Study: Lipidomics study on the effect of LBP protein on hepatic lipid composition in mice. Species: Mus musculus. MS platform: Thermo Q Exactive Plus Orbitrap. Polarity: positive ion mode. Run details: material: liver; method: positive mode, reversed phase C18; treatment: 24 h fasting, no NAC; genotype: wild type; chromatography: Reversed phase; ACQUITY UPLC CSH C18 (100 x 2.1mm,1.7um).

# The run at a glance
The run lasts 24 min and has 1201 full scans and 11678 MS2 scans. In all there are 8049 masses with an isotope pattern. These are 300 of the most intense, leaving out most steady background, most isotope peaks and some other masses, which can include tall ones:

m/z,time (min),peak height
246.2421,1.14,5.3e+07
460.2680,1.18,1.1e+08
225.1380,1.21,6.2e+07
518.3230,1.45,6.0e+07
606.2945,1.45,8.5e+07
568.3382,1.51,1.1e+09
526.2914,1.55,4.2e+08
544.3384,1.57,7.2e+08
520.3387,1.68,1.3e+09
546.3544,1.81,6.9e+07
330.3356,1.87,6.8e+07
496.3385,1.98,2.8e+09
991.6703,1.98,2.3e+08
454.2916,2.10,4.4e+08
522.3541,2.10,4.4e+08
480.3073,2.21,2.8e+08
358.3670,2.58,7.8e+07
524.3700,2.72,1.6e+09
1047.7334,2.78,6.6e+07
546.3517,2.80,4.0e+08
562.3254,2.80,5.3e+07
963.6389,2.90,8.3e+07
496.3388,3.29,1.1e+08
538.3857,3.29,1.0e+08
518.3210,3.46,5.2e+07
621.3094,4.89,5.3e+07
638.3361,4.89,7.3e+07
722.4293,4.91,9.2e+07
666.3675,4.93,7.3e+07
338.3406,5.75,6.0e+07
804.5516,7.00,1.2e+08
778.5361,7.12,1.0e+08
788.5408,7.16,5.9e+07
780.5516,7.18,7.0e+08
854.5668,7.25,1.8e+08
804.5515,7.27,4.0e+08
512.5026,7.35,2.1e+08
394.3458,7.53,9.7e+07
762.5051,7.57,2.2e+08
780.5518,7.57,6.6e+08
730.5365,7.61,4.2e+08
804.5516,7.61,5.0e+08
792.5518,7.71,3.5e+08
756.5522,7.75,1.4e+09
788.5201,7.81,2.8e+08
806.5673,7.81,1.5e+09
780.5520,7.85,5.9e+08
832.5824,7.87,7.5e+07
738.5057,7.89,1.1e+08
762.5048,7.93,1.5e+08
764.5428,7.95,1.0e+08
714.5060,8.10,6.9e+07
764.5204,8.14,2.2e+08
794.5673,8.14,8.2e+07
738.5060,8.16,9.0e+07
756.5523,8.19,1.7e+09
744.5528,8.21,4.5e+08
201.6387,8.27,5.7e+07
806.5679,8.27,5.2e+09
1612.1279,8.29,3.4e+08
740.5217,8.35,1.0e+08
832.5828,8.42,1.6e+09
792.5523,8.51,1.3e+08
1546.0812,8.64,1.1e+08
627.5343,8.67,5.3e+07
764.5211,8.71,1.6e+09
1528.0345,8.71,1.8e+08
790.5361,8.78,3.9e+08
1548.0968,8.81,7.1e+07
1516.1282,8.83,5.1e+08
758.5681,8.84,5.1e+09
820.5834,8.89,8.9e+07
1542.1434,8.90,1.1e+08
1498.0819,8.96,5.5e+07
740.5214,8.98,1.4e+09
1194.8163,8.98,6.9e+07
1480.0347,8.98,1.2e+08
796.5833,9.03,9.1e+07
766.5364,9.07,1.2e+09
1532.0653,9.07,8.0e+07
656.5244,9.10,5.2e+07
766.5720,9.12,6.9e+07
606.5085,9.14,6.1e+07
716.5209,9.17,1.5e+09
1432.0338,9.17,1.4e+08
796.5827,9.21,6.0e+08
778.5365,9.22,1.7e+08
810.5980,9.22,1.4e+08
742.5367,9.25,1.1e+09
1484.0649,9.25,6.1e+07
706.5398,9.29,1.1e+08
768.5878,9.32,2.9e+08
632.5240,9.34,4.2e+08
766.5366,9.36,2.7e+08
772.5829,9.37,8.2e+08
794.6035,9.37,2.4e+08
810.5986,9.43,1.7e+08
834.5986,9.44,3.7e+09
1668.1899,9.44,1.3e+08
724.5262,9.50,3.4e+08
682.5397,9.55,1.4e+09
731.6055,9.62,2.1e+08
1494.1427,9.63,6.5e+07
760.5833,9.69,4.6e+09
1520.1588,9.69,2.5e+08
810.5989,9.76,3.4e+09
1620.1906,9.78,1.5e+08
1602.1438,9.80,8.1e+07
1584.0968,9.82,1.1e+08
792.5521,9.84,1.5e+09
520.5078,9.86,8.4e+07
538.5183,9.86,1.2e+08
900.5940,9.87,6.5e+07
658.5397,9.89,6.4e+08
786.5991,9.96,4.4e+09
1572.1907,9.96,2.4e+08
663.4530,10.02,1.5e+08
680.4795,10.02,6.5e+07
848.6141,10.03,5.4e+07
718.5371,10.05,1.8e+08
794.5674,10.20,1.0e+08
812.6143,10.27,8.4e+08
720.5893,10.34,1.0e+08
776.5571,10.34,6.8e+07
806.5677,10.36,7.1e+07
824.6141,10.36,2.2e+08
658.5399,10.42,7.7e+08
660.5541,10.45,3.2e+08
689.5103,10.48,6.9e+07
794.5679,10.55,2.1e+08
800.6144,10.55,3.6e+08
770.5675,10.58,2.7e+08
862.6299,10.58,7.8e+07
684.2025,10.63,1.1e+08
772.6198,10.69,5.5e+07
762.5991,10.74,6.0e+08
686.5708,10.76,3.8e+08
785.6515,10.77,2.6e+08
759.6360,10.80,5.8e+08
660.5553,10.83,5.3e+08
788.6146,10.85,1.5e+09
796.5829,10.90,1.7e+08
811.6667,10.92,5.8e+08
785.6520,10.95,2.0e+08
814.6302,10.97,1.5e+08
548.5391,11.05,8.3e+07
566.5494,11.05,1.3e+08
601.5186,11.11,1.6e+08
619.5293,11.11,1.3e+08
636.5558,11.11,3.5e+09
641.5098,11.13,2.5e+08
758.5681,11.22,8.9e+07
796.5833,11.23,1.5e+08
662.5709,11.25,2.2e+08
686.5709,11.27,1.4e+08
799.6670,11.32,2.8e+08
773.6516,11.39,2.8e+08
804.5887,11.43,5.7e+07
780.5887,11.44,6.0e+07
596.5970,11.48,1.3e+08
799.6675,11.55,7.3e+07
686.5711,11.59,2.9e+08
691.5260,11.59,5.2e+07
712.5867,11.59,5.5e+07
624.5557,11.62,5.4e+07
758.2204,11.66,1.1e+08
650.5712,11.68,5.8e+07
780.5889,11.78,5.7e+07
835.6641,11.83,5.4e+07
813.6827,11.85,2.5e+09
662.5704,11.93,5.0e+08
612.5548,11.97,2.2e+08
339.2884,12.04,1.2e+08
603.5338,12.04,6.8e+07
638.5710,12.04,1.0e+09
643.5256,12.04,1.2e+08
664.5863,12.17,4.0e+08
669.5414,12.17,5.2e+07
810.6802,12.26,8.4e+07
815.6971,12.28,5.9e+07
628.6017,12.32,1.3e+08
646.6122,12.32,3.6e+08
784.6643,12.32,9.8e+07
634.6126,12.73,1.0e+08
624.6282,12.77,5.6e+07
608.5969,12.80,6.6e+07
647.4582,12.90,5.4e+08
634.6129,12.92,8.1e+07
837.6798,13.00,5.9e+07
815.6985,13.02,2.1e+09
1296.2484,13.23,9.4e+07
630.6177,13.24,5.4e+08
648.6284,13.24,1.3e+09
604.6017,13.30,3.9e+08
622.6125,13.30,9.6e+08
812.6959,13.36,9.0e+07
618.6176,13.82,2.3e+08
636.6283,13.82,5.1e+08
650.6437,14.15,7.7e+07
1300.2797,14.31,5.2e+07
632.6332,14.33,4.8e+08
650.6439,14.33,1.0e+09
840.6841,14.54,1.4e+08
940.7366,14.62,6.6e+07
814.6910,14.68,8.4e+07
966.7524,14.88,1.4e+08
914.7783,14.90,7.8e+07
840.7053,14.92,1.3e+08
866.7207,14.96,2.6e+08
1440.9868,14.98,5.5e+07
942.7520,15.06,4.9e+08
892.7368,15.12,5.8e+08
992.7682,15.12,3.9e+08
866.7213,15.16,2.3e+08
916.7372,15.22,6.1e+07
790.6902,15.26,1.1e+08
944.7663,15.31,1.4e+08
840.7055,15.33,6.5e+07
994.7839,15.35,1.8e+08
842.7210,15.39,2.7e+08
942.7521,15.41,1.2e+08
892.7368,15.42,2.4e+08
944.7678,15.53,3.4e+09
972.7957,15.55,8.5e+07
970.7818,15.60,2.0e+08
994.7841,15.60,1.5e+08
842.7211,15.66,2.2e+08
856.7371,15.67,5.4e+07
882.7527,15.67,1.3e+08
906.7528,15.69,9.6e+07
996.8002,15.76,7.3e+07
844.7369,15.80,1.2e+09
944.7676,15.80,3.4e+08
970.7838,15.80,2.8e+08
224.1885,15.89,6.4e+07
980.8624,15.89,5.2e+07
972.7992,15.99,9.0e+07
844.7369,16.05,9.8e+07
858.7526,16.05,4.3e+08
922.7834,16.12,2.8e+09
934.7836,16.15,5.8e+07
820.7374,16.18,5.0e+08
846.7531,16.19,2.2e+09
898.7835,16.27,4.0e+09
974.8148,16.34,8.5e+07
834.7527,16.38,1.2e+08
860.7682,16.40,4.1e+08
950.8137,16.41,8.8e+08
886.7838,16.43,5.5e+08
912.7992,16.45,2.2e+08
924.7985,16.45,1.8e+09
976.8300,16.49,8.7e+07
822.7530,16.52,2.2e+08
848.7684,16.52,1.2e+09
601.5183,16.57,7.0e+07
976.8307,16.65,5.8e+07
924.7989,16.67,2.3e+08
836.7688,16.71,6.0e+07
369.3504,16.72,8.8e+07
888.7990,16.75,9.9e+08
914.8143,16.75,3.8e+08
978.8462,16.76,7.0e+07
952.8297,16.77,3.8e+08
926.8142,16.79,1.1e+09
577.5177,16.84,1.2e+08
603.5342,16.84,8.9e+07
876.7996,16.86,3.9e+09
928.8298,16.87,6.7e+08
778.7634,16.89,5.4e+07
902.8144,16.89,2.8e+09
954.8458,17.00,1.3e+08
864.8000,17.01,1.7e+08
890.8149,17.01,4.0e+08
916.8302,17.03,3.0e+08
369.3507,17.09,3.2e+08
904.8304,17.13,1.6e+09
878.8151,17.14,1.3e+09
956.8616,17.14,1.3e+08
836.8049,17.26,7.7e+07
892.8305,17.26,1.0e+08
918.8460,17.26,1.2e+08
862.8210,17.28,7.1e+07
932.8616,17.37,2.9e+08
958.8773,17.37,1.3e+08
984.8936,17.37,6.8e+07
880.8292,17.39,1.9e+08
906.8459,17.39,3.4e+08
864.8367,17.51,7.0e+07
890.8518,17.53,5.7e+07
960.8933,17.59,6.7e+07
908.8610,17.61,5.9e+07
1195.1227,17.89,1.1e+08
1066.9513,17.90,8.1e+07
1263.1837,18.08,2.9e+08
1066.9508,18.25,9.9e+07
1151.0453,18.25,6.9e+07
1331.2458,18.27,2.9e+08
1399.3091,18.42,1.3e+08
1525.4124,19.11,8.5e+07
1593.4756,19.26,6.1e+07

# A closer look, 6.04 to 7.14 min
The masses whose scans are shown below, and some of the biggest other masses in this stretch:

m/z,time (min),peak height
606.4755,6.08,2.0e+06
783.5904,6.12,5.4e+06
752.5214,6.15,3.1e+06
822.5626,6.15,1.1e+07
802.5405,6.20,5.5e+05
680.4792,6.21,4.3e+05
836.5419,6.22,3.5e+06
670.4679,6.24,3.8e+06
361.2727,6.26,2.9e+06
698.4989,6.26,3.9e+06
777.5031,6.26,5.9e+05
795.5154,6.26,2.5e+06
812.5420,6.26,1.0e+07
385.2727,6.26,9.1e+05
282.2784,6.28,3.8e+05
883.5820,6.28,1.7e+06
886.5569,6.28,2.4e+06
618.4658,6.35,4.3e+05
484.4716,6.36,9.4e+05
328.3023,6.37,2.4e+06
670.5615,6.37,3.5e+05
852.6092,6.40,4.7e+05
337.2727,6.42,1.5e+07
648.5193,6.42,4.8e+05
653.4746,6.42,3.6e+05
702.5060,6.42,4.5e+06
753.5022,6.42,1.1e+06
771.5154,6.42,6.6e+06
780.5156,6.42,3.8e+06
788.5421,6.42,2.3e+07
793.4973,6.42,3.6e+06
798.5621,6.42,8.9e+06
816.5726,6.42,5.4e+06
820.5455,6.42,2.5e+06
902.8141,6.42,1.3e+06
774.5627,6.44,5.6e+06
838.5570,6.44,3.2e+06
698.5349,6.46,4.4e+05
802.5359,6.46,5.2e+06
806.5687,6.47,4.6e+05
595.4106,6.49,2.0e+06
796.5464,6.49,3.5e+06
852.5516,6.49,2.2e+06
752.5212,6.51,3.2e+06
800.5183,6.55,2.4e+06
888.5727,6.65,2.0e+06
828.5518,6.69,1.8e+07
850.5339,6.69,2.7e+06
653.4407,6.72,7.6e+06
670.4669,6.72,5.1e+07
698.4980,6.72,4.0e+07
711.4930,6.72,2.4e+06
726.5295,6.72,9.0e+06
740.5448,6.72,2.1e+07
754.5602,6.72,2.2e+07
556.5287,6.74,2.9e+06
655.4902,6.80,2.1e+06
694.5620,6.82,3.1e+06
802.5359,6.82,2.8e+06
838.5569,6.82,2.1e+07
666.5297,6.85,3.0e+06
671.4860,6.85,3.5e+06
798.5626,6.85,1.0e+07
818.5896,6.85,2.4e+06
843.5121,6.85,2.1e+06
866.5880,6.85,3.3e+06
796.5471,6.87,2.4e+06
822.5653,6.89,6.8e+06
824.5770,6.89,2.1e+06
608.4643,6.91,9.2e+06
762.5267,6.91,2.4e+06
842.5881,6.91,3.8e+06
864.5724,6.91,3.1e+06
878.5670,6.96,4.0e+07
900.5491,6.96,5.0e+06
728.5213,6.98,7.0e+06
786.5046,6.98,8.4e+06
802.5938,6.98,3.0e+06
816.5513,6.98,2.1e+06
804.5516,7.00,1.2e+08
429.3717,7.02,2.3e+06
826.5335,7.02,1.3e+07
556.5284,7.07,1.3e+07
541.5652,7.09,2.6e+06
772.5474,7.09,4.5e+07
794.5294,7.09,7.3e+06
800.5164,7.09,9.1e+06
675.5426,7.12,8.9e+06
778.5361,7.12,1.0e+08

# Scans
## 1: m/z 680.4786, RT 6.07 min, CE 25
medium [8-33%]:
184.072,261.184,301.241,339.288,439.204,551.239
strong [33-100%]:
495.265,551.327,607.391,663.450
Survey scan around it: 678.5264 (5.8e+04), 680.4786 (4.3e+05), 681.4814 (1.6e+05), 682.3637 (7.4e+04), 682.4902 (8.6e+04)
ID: Likely Tris(2,4-di-tert-butylphenyl)phosphate, CC(C)(C)c1ccc(OP(=O)(Oc2ccc(C(C)(C)C)cc2C(C)(C)C)Oc2ccc(C(C)(C)C)cc2C(C)(C)C)c(C(C)(C)C)c1 or a close isomer (C42H63O4P, [M+NH4]+). Estimated probability 0.74. Likely class: Organic phosphoric acids and derivatives.
Annotated peaks:
  607.391 C38H56O4P+ (C4H11N lost)
  551.327 C34H48O4P+
  495.265 C30H40O4P+
  439.204 C26H32O4P+
  301.241 C20H31NO+•
Possible structures for C42H63O4P [M+NH4]+ (probability):
  Tris(2,4-di-tert-butylphenyl)phosphate, CC(C)(C)c1ccc(OP(=O)(Oc2ccc(C(C)(C)C)cc2C(C)(C)C)Oc2ccc(C(C)(C)C)cc2C(C)(C)C)c(C(C)(C)C)c1 (0.35)
  tris(3,5-ditert-butylphenyl) phosphate, CC(C)(C)c1cc(OP(=O)(Oc2cc(C(C)(C)C)cc(C(C)(C)C)c2)Oc2cc(C(C)(C)C)cc(C(C)(C)C)c2)cc(C(C)(C)C)c1 (0.04)
  other (0.61)

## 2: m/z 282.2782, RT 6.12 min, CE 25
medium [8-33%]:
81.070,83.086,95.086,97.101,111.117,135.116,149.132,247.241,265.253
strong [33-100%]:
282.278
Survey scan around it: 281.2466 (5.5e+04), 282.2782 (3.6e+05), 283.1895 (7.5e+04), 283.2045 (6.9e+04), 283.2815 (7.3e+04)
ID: FA 18:1 amide, C18H35NO, [M+H]+ (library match).
Annotated peaks:
  282.278 precursor
  265.253 C18H33O+ (NH3 lost)
  247.241 C18H31+ (H2O + NH3 lost)
  149.132 C11H17+
  135.116 C10H15+
  111.117 C8H15+
  97.101 C7H13+
  95.086 C7H11+
  83.086 C6H11+
  81.070 C6H9+

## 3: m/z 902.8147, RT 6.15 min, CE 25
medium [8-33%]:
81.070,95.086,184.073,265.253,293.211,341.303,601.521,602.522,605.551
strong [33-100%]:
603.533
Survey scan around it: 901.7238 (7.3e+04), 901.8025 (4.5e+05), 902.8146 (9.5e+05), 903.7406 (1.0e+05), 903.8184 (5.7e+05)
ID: Lipid: TG 54:3 (C57H104O6, [M+NH4]+).
Annotated peaks:
  605.551 C39H73O4+
  603.533 C39H71O4+
  601.521 C39H69O4+
  293.211 C18H29O3+
  265.253 C18H33O+
  95.086 C7H11+
  81.070 C6H9+

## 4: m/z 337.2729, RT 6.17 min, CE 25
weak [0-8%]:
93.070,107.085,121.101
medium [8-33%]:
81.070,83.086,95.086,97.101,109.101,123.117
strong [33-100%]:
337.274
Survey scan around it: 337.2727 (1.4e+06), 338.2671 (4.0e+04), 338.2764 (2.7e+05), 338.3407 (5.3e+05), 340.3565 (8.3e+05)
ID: Composition C21H37O3+; not identified further. May be an in-source fragment. Estimated probability 1.00.
Annotated peaks:
  337.274 precursor
  123.117 C9H15+
  121.101 C9H13+
  109.101 C8H13+
  107.085 C8H11+
  97.101 C7H13+
  95.086 C7H11+
  93.070 C7H9+
  83.086 C6H11+
  81.070 C6H9+

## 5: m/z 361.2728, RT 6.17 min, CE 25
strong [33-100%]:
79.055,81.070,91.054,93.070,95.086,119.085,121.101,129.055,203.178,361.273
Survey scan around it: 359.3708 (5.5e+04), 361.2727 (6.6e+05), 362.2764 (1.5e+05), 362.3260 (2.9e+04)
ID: Composition C23H37O3+; not identified further. Estimated probability 1.00. Likely class: Fatty Acyls. May be an in-source fragment.
Annotated peaks:
  361.273 precursor
  129.055 C6H9O3+
  121.101 C9H13+
  119.085 C9H11+
  95.086 C7H11+
  93.070 C7H9+
  91.054 C7H7+
  81.070 C6H9+
  79.055 C6H7+

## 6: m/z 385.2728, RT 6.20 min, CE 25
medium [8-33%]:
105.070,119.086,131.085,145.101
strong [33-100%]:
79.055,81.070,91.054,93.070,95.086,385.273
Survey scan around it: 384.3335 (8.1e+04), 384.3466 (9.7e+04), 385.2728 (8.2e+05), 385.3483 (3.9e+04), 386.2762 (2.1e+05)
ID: Composition C25H37O3+; not identified further. May be an in-source fragment. Estimated probability 1.00.
Annotated peaks:
  385.273 precursor
  145.101 C11H13+
  131.085 C10H11+
  119.086 C9H11+
  105.070 C8H9+
  95.086 C7H11+
  93.070 C7H9+
  91.054 C7H7+
  81.070 C6H9+
  79.055 C6H7+

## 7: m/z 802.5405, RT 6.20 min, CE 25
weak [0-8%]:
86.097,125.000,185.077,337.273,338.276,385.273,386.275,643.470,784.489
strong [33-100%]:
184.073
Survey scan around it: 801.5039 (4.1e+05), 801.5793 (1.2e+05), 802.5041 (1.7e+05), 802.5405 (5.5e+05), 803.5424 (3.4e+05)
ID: Level 3: PC 38:8 | C46H76NO8P | [M+H]+.
Annotated peaks:
  337.273 C21H37O3+
  184.073 C5H15NO4P+
  86.097 C5H12N+

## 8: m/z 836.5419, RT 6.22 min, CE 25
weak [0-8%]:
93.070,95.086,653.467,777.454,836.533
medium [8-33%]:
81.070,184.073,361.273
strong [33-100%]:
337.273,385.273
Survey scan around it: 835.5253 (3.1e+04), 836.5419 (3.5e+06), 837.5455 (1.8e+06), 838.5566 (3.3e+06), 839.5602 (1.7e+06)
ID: Composition C46H79NO10P+; not identified further. Estimated probability 0.95. Likely class: Glycerophospholipids.
Annotated peaks:
  361.273 C23H37O3+
  337.273 C21H37O3+
  184.073 C5H15NO4P+
  95.086 C7H11+
  93.070 C7H9+
  81.070 C6H9+

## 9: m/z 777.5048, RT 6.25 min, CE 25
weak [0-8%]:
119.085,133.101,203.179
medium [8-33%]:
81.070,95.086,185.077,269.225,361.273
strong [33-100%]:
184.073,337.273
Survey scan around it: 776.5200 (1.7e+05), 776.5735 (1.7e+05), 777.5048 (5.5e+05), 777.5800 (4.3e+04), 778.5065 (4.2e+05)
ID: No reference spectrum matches. No formula scored well. Low-mass fragments fit 133.101 C10H13+, 119.085 C9H11+, 95.086 C7H11+, 81.070 C6H9+.

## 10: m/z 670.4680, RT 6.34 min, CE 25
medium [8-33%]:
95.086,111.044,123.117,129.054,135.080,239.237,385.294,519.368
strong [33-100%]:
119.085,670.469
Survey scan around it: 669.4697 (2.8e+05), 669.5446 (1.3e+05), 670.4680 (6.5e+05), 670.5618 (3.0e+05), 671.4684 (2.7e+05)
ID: Likely formula C40H60O7 ([M+NH4]+, ion C40H64NO7+). Estimated probability 0.76.
Annotated peaks:
  670.469 precursor
  519.368 C31H51O6+
  385.294 C22H41O5+
  239.237 C16H31O+
  135.080 C9H11O+
  129.054 C6H9O3+
  123.117 C9H15+
  119.085 C9H11+
  111.044 C6H7O2+
  95.086 C7H11+

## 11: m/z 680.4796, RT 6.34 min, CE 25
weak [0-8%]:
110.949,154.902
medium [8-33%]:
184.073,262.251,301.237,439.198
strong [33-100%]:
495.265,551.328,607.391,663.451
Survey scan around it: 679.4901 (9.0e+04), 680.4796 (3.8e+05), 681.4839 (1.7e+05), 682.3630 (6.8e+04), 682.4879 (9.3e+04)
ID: Likely Tris(2,4-di-tert-butylphenyl)phosphate, CC(C)(C)c1ccc(OP(=O)(Oc2ccc(C(C)(C)C)cc2C(C)(C)C)Oc2ccc(C(C)(C)C)cc2C(C)(C)C)c(C(C)(C)C)c1 or a close isomer (C42H63O4P, [M+NH4]+). Estimated probability 0.74. Likely class: Organic phosphoric acids and derivatives.
Annotated peaks:
  607.391 C38H56O4P+ (C4H11N lost)
  551.328 C34H48O4P+
  495.265 C30H40O4P+
  184.073 C5H15NO4P+
Possible structures for C42H63O4P [M+NH4]+ (probability):
  Tris(2,4-di-tert-butylphenyl)phosphate, CC(C)(C)c1ccc(OP(=O)(Oc2ccc(C(C)(C)C)cc2C(C)(C)C)Oc2ccc(C(C)(C)C)cc2C(C)(C)C)c(C(C)(C)C)c1 (0.35)
  tris(3,5-ditert-butylphenyl) phosphate, CC(C)(C)c1cc(OP(=O)(Oc2cc(C(C)(C)C)cc(C(C)(C)C)c2)Oc2cc(C(C)(C)C)cc(C(C)(C)C)c2)cc(C(C)(C)C)c1 (0.04)
  other (0.61)

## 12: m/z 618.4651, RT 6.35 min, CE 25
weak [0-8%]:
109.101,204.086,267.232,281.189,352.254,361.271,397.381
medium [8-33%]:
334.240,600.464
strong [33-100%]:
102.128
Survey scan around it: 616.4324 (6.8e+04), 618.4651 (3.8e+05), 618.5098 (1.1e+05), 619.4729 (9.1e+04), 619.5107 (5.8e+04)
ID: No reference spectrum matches. No formula scored well. Low-mass fragments fit 109.101 C8H13+, 102.128 C6H16N+.

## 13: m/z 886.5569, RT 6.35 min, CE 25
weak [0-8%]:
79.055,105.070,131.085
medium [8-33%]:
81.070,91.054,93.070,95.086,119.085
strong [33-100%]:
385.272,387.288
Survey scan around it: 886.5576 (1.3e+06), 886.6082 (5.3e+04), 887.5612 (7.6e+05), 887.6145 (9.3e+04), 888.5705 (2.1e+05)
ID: Composition C50H81NO10P+; not identified further.

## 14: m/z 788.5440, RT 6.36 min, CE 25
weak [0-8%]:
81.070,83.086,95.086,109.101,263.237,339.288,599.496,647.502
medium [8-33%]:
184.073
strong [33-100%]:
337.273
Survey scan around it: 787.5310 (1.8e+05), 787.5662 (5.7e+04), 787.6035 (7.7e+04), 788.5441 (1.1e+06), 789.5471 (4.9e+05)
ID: Composition C42H79NO10P+; not identified further.

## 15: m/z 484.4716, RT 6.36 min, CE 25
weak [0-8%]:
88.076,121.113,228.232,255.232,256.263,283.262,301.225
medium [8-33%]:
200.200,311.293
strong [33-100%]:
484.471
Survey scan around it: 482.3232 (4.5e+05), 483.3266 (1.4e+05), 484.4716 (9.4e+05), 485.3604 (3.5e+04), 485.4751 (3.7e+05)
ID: Ion formula probably C30H62NO3+. A better scan would help confirm this. Estimated probability 0.82.
Annotated peaks:
  484.471 precursor
  283.262 C18H35O2+
  255.232 C16H31O2+
  228.232 C14H30NO+
  200.200 C12H26NO+

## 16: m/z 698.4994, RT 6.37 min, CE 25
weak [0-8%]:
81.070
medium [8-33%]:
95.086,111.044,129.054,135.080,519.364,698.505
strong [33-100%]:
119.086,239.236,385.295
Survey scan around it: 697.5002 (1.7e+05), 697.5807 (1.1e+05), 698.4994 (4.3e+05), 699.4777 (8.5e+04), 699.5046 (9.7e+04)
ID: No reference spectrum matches. No formula scored well. Low-mass fragments fit 119.086 C9H11+, 95.086 C7H11+, 81.070 C6H9+.

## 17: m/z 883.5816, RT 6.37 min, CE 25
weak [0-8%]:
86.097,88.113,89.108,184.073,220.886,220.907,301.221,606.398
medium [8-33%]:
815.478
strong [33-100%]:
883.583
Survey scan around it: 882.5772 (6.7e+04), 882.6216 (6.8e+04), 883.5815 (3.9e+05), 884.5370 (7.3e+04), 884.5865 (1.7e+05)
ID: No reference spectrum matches. No formula scored well. Low-mass fragments fit 88.113 C5H14N+, 86.097 C5H12N+.

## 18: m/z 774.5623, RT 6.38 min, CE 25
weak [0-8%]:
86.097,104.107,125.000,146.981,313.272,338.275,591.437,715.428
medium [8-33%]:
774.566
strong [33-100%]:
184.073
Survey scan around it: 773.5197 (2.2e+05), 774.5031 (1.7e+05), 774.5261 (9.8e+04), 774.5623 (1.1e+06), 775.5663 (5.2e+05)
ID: Likely formula C42H80NO9P ([M+H]+, ion C42H81NO9P+). Estimated probability 0.85. Likely class: Glycerophospholipids.
Annotated peaks:
  774.566 precursor
  184.073 C5H15NO4P+

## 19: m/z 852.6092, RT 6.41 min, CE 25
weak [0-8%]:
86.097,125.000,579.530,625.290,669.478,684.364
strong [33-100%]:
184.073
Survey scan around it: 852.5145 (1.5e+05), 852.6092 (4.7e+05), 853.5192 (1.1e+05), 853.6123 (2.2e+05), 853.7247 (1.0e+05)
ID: A weak lead: PC 40:5;O, C48H86NO9P, [M+H]+. A better scan would help confirm this. Estimated probability 0.69.
Annotated peaks:
  184.073 C5H15NO4P+
  86.097 C5H12N+

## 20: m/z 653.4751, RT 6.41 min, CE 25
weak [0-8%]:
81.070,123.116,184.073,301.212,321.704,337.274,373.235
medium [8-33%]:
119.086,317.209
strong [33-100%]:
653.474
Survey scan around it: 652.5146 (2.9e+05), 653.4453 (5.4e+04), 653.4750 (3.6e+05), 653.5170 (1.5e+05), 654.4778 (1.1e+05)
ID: Likely formula C39H66O6 ([M+Na]+, ion C39H66NaO6+). Estimated probability 0.85.
Annotated peaks:
  653.474 precursor
  373.235 C21H34NaO4+
  337.274 C21H37O3+
  317.209 C18H30NaO3+
  123.116 C9H15+
  119.086 C9H11+
  81.070 C6H9+

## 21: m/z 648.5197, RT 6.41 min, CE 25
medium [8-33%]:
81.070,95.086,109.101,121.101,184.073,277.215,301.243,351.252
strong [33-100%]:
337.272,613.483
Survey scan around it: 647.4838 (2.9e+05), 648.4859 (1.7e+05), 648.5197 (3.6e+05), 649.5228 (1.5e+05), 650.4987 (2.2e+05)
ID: Appears at about the same time as scan 20, and together they fit one molecule, C39H66O6, as [M+Na]+ there and [M+NH4]+ here. The ion is then C39H70NO6+.
Annotated peaks:
  613.483 C39H65O5+ (H2O + NH3 lost)
  351.252 C21H35O4+
  121.101 C9H13+
  109.101 C8H13+
  95.086 C7H11+
  81.070 C6H9+

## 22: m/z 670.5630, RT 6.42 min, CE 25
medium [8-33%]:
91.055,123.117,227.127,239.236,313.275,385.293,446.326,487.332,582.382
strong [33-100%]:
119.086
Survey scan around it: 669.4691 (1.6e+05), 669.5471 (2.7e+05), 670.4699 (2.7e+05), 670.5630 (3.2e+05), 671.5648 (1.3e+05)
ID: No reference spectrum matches. No formula scored well. Low-mass fragments fit 123.117 C9H15+, 119.086 C9H11+, 91.055 C7H7+. Possible markers: 91.055 (benzyl or tropylium).

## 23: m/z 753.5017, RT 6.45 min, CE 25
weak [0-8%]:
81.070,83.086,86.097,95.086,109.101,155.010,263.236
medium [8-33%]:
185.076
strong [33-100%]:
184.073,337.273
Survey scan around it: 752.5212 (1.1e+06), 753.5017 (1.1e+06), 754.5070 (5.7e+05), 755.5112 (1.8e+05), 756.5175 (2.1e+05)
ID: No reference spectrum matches. No formula scored well. Low-mass fragments fit 95.086 C7H11+, 81.070 C6H9+.

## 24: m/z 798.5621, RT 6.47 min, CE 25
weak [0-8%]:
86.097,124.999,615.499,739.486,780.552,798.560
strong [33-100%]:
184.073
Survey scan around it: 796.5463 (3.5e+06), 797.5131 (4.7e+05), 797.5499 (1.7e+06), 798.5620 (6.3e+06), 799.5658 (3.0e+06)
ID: Lipid PC 36:4;O (C44H80NO9P, [M+H]+); chains and positions are not fixed. Estimated probability 0.98.
Annotated peaks:
  798.560 precursor
  780.552 C44H79NO8P+ (H2O lost)
  184.073 C5H15NO4P+
  86.097 C5H12N+

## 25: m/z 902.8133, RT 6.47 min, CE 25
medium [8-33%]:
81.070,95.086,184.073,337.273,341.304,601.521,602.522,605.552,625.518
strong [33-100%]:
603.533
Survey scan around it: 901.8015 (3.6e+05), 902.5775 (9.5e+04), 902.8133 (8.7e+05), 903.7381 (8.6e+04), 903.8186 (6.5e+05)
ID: [M+NH4]+ of TG 54:3, C57H104O6 (rule-based lipid annotation).
Annotated peaks:
  605.552 C39H73O4+
  603.533 C39H71O4+
  601.521 C39H69O4+
  337.273 C21H37O3+
  95.086 C7H11+
  81.070 C6H9+

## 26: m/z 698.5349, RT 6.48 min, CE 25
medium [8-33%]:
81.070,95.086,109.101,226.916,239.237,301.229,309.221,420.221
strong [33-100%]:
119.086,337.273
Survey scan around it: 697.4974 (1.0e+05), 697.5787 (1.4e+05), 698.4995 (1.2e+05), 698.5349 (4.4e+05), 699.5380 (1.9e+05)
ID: Ion formula probably C43H72NO6+. Estimated probability 0.66.
Annotated peaks:
  309.221 C22H29O+
  239.237 C16H31O+
  119.086 C9H11+
  109.101 C8H13+
  95.086 C7H11+
  81.070 C6H9+

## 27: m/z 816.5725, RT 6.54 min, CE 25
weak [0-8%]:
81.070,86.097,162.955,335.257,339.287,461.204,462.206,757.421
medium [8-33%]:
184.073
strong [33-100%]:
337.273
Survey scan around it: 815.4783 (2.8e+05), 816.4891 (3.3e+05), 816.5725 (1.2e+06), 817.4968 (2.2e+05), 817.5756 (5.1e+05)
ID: Ion formula probably C44H83NO10P+. This spectrum alone may not be enough to confirm it.

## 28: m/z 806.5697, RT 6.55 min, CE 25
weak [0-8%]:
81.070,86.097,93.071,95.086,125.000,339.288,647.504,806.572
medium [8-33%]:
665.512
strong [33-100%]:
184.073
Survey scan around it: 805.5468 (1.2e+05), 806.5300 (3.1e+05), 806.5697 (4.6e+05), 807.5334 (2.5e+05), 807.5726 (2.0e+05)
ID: phosphatidylcholine; PC 38:6; C46H80NO8P; [M+H]+. Sum composition; the individual chains are not resolved.
Annotated peaks:
  806.572 precursor
  184.073 C5H15NO4P+
  86.097 C5H12N+

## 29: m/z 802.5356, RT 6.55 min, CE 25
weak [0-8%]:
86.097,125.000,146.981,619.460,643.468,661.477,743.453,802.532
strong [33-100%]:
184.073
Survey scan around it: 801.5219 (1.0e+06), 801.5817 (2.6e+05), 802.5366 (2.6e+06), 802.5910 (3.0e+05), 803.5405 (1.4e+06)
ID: Lipid: PC 38:8 (C46H76NO8P, [M+H]+). Sum composition; the individual chains are not resolved.
Annotated peaks:
  802.532 precursor
  184.073 C5H15NO4P+
  86.097 C5H12N+

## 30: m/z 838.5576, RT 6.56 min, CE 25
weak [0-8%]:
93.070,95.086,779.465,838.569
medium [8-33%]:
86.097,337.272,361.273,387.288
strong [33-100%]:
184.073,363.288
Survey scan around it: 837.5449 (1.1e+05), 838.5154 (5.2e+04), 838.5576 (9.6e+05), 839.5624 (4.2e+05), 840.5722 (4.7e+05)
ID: Likely formula C46H80NO10P ([M+H]+, ion C46H81NO10P+). Estimated probability 0.96.
Annotated peaks:
  838.569 precursor
  387.288 C25H39O3+
  361.273 C23H37O3+
  184.073 C5H15NO4P+
  95.086 C7H11+
  93.070 C7H9+
  86.097 C5H12N+

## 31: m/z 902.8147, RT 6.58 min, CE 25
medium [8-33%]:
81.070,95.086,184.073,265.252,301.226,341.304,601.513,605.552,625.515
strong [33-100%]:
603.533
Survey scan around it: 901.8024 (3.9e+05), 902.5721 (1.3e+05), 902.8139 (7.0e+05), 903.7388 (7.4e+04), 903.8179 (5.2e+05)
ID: triacylglycerol; TG 54:3; C57H104O6; [M+NH4]+.
Annotated peaks:
  605.552 C39H73O4+
  603.533 C39H71O4+
  265.252 C18H33O+
  95.086 C7H11+
  81.070 C6H9+

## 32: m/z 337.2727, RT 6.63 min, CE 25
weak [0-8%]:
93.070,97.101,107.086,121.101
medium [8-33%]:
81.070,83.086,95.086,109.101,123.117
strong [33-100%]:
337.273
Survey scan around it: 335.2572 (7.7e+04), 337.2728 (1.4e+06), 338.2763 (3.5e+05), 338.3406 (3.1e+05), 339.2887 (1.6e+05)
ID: Composition C21H37O3+; not identified further. May be an in-source fragment. Estimated probability 1.00.
Annotated peaks:
  337.273 precursor
  123.117 C9H15+
  121.101 C9H13+
  109.101 C8H13+
  107.086 C8H11+
  97.101 C7H13+
  95.086 C7H11+
  93.070 C7H9+
  83.086 C6H11+
  81.070 C6H9+

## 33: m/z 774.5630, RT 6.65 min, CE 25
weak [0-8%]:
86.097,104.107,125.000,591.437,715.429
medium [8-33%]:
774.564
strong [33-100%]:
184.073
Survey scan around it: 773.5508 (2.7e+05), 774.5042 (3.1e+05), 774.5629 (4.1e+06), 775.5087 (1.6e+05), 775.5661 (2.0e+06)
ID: Likely formula C42H80NO9P ([M+H]+, ion C42H81NO9P+). Estimated probability 0.85. Likely class: Glycerophospholipids.
Annotated peaks:
  774.564 precursor
  184.073 C5H15NO4P+

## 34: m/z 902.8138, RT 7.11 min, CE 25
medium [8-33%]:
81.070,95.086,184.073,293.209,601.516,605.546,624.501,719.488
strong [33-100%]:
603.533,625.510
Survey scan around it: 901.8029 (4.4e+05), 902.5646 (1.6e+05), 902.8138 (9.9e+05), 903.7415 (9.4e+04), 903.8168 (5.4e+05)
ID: [M+NH4]+ of TG 54:3, C57H104O6 (rule-based lipid annotation).
Annotated peaks:
  95.086 C7H11+
  81.070 C6H9+

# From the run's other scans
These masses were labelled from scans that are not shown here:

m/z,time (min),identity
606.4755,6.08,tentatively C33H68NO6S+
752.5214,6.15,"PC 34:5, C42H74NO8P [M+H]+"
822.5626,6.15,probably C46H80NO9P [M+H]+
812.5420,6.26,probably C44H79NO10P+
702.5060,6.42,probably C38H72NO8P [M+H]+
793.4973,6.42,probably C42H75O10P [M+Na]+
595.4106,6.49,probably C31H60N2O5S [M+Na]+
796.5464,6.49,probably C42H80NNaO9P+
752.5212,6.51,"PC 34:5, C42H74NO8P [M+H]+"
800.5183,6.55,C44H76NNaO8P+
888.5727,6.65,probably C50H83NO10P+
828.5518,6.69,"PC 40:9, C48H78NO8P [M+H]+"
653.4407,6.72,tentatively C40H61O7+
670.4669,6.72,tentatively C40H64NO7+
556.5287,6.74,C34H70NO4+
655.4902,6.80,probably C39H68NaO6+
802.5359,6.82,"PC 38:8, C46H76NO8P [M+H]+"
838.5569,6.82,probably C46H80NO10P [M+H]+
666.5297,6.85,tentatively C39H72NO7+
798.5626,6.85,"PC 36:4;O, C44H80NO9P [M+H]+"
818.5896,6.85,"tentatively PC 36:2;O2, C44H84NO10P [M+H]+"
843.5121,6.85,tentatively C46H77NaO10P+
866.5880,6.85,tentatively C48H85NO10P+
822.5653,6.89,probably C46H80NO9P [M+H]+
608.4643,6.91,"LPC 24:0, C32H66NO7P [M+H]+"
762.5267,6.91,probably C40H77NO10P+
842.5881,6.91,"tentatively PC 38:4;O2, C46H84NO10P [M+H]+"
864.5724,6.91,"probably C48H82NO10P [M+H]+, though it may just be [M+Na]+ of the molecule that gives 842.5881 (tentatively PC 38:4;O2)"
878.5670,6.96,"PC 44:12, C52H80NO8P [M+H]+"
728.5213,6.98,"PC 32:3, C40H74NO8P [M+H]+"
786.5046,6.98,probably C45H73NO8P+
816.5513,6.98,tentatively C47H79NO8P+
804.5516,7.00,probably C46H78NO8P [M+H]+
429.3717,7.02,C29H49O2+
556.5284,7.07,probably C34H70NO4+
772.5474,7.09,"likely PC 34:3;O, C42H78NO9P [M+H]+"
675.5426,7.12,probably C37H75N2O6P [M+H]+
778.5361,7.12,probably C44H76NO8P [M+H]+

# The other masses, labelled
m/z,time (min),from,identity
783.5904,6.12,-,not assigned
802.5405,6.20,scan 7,"PC 38:8, C46H76NO8P [M+H]+"
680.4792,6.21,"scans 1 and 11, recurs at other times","likely Tris(2,4-di-tert-butylphenyl)phosphate or an isomer, C42H63O4P [M+NH4]+, usually a lab contaminant (perhaps background, or a peak's tail)"
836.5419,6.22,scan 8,C46H79NO10P+
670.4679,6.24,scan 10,probably C40H60O7 [M+NH4]+
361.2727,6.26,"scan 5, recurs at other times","C23H37O3+ (perhaps background, or a peak's tail)"
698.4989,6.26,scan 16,not assigned
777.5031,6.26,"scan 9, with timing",probably [M+H-H2O]+ of the molecule that gives 812.5420 (C44H75O10P)
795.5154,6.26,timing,probably [M+H]+ of the molecule that gives 812.5420 (C44H75O10P)
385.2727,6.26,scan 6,C25H37O3+
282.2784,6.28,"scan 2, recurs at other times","putatively FA 18:1 amide, C18H35NO [M+H]+, usually a lab contaminant (perhaps background, or a peak's tail)"
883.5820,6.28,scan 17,not assigned
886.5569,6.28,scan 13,probably C50H81NO10P+
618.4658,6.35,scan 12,not assigned
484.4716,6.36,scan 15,tentatively C30H62NO3+
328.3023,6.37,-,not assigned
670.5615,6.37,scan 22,not assigned
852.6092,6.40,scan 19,"tentatively PC 40:5;O, C48H86NO9P [M+H]+"
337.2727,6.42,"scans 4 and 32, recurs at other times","C21H37O3+ (perhaps background, or a peak's tail)"
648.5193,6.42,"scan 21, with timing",probably [M+NH4]+ of the molecule that gives 653.4746 (C39H66O6)
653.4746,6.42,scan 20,probably C39H66O6 [M+Na]+
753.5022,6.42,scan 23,not assigned
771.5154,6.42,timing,probably [M+H]+ of the molecule that gives 793.4973 (C42H75O10P)
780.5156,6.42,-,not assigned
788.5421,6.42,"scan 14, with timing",probably [M+NH4]+ of the molecule that gives 793.4973 (C42H75O10P)
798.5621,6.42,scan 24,"PC 36:4;O, C44H80NO9P [M+H]+"
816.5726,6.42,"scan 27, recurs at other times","tentatively C44H83NO10P+ (perhaps background, or a peak's tail)"
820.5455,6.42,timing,probably [M+Na]+ of the molecule that gives 798.5621 (PC 36:4;O)
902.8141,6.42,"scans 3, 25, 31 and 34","TG 54:3, C57H104O6 [M+NH4]+"
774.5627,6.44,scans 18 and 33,probably C42H80NO9P [M+H]+
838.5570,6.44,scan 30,probably C46H80NO10P [M+H]+
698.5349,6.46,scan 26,tentatively C43H72NO6+
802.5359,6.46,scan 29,"PC 38:8, C46H76NO8P [M+H]+"
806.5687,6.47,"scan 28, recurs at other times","PC 38:6, C46H80NO8P [M+H]+ (perhaps background, or a peak's tail)"
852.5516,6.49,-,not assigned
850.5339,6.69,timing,probably [M+Na]+ of the molecule that gives 828.5518 (PC 40:9)
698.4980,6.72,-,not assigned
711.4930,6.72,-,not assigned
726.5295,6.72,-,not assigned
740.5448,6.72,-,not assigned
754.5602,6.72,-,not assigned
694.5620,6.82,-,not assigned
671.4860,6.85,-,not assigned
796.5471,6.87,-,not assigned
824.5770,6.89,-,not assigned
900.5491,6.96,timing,probably [M+Na]+ of the molecule that gives 878.5670 (PC 44:12)
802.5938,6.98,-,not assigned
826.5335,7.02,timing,probably [M+Na]+ of the molecule that gives 804.5516 (C46H78NO8P)
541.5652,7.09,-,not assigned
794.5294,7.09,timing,probably [M+Na]+ of the molecule that gives 772.5474 (likely PC 34:3;O)
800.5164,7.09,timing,probably [M+Na]+ of the molecule that gives 778.5361 (C44H76NO8P)

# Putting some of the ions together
- At 6.26 min, 3 masses probably come from one molecule, C44H75O10P: 812.5420 [M+NH4]+, 795.5154 [M+H]+ and 777.5031 [M+H-H2O]+.
- At 6.42 min, 2 masses probably come from one molecule, PC 36:4;O (C44H80NO9P): 798.5621 [M+H]+ and 820.5455 [M+Na]+.
- At 6.42 min, 2 masses probably come from one molecule, C39H66O6: 653.4746 [M+Na]+ and 648.5193 [M+NH4]+.
- At 6.42 min, 3 masses probably come from one molecule, C42H75O10P: 793.4973 [M+Na]+, 771.5154 [M+H]+ and 788.5421 [M+NH4]+.
- At 6.69 min, 2 masses probably come from one molecule, PC 40:9 (C48H78NO8P): 828.5518 [M+H]+ and 850.5339 [M+Na]+.
- At 6.96 min, 2 masses probably come from one molecule, PC 44:12 (C52H80NO8P): 878.5670 [M+H]+ and 900.5491 [M+Na]+.
- At 7.00 min, 2 masses probably come from one molecule, C46H78NO8P: 804.5516 [M+H]+ and 826.5335 [M+Na]+.
- At 7.09 min, 2 masses probably come from one molecule, likely PC 34:3;O (C42H78NO9P): 772.5474 [M+H]+ and 794.5294 [M+Na]+.
- At 7.12 min, 2 masses probably come from one molecule, C44H76NO8P: 778.5361 [M+H]+ and 800.5164 [M+Na]+.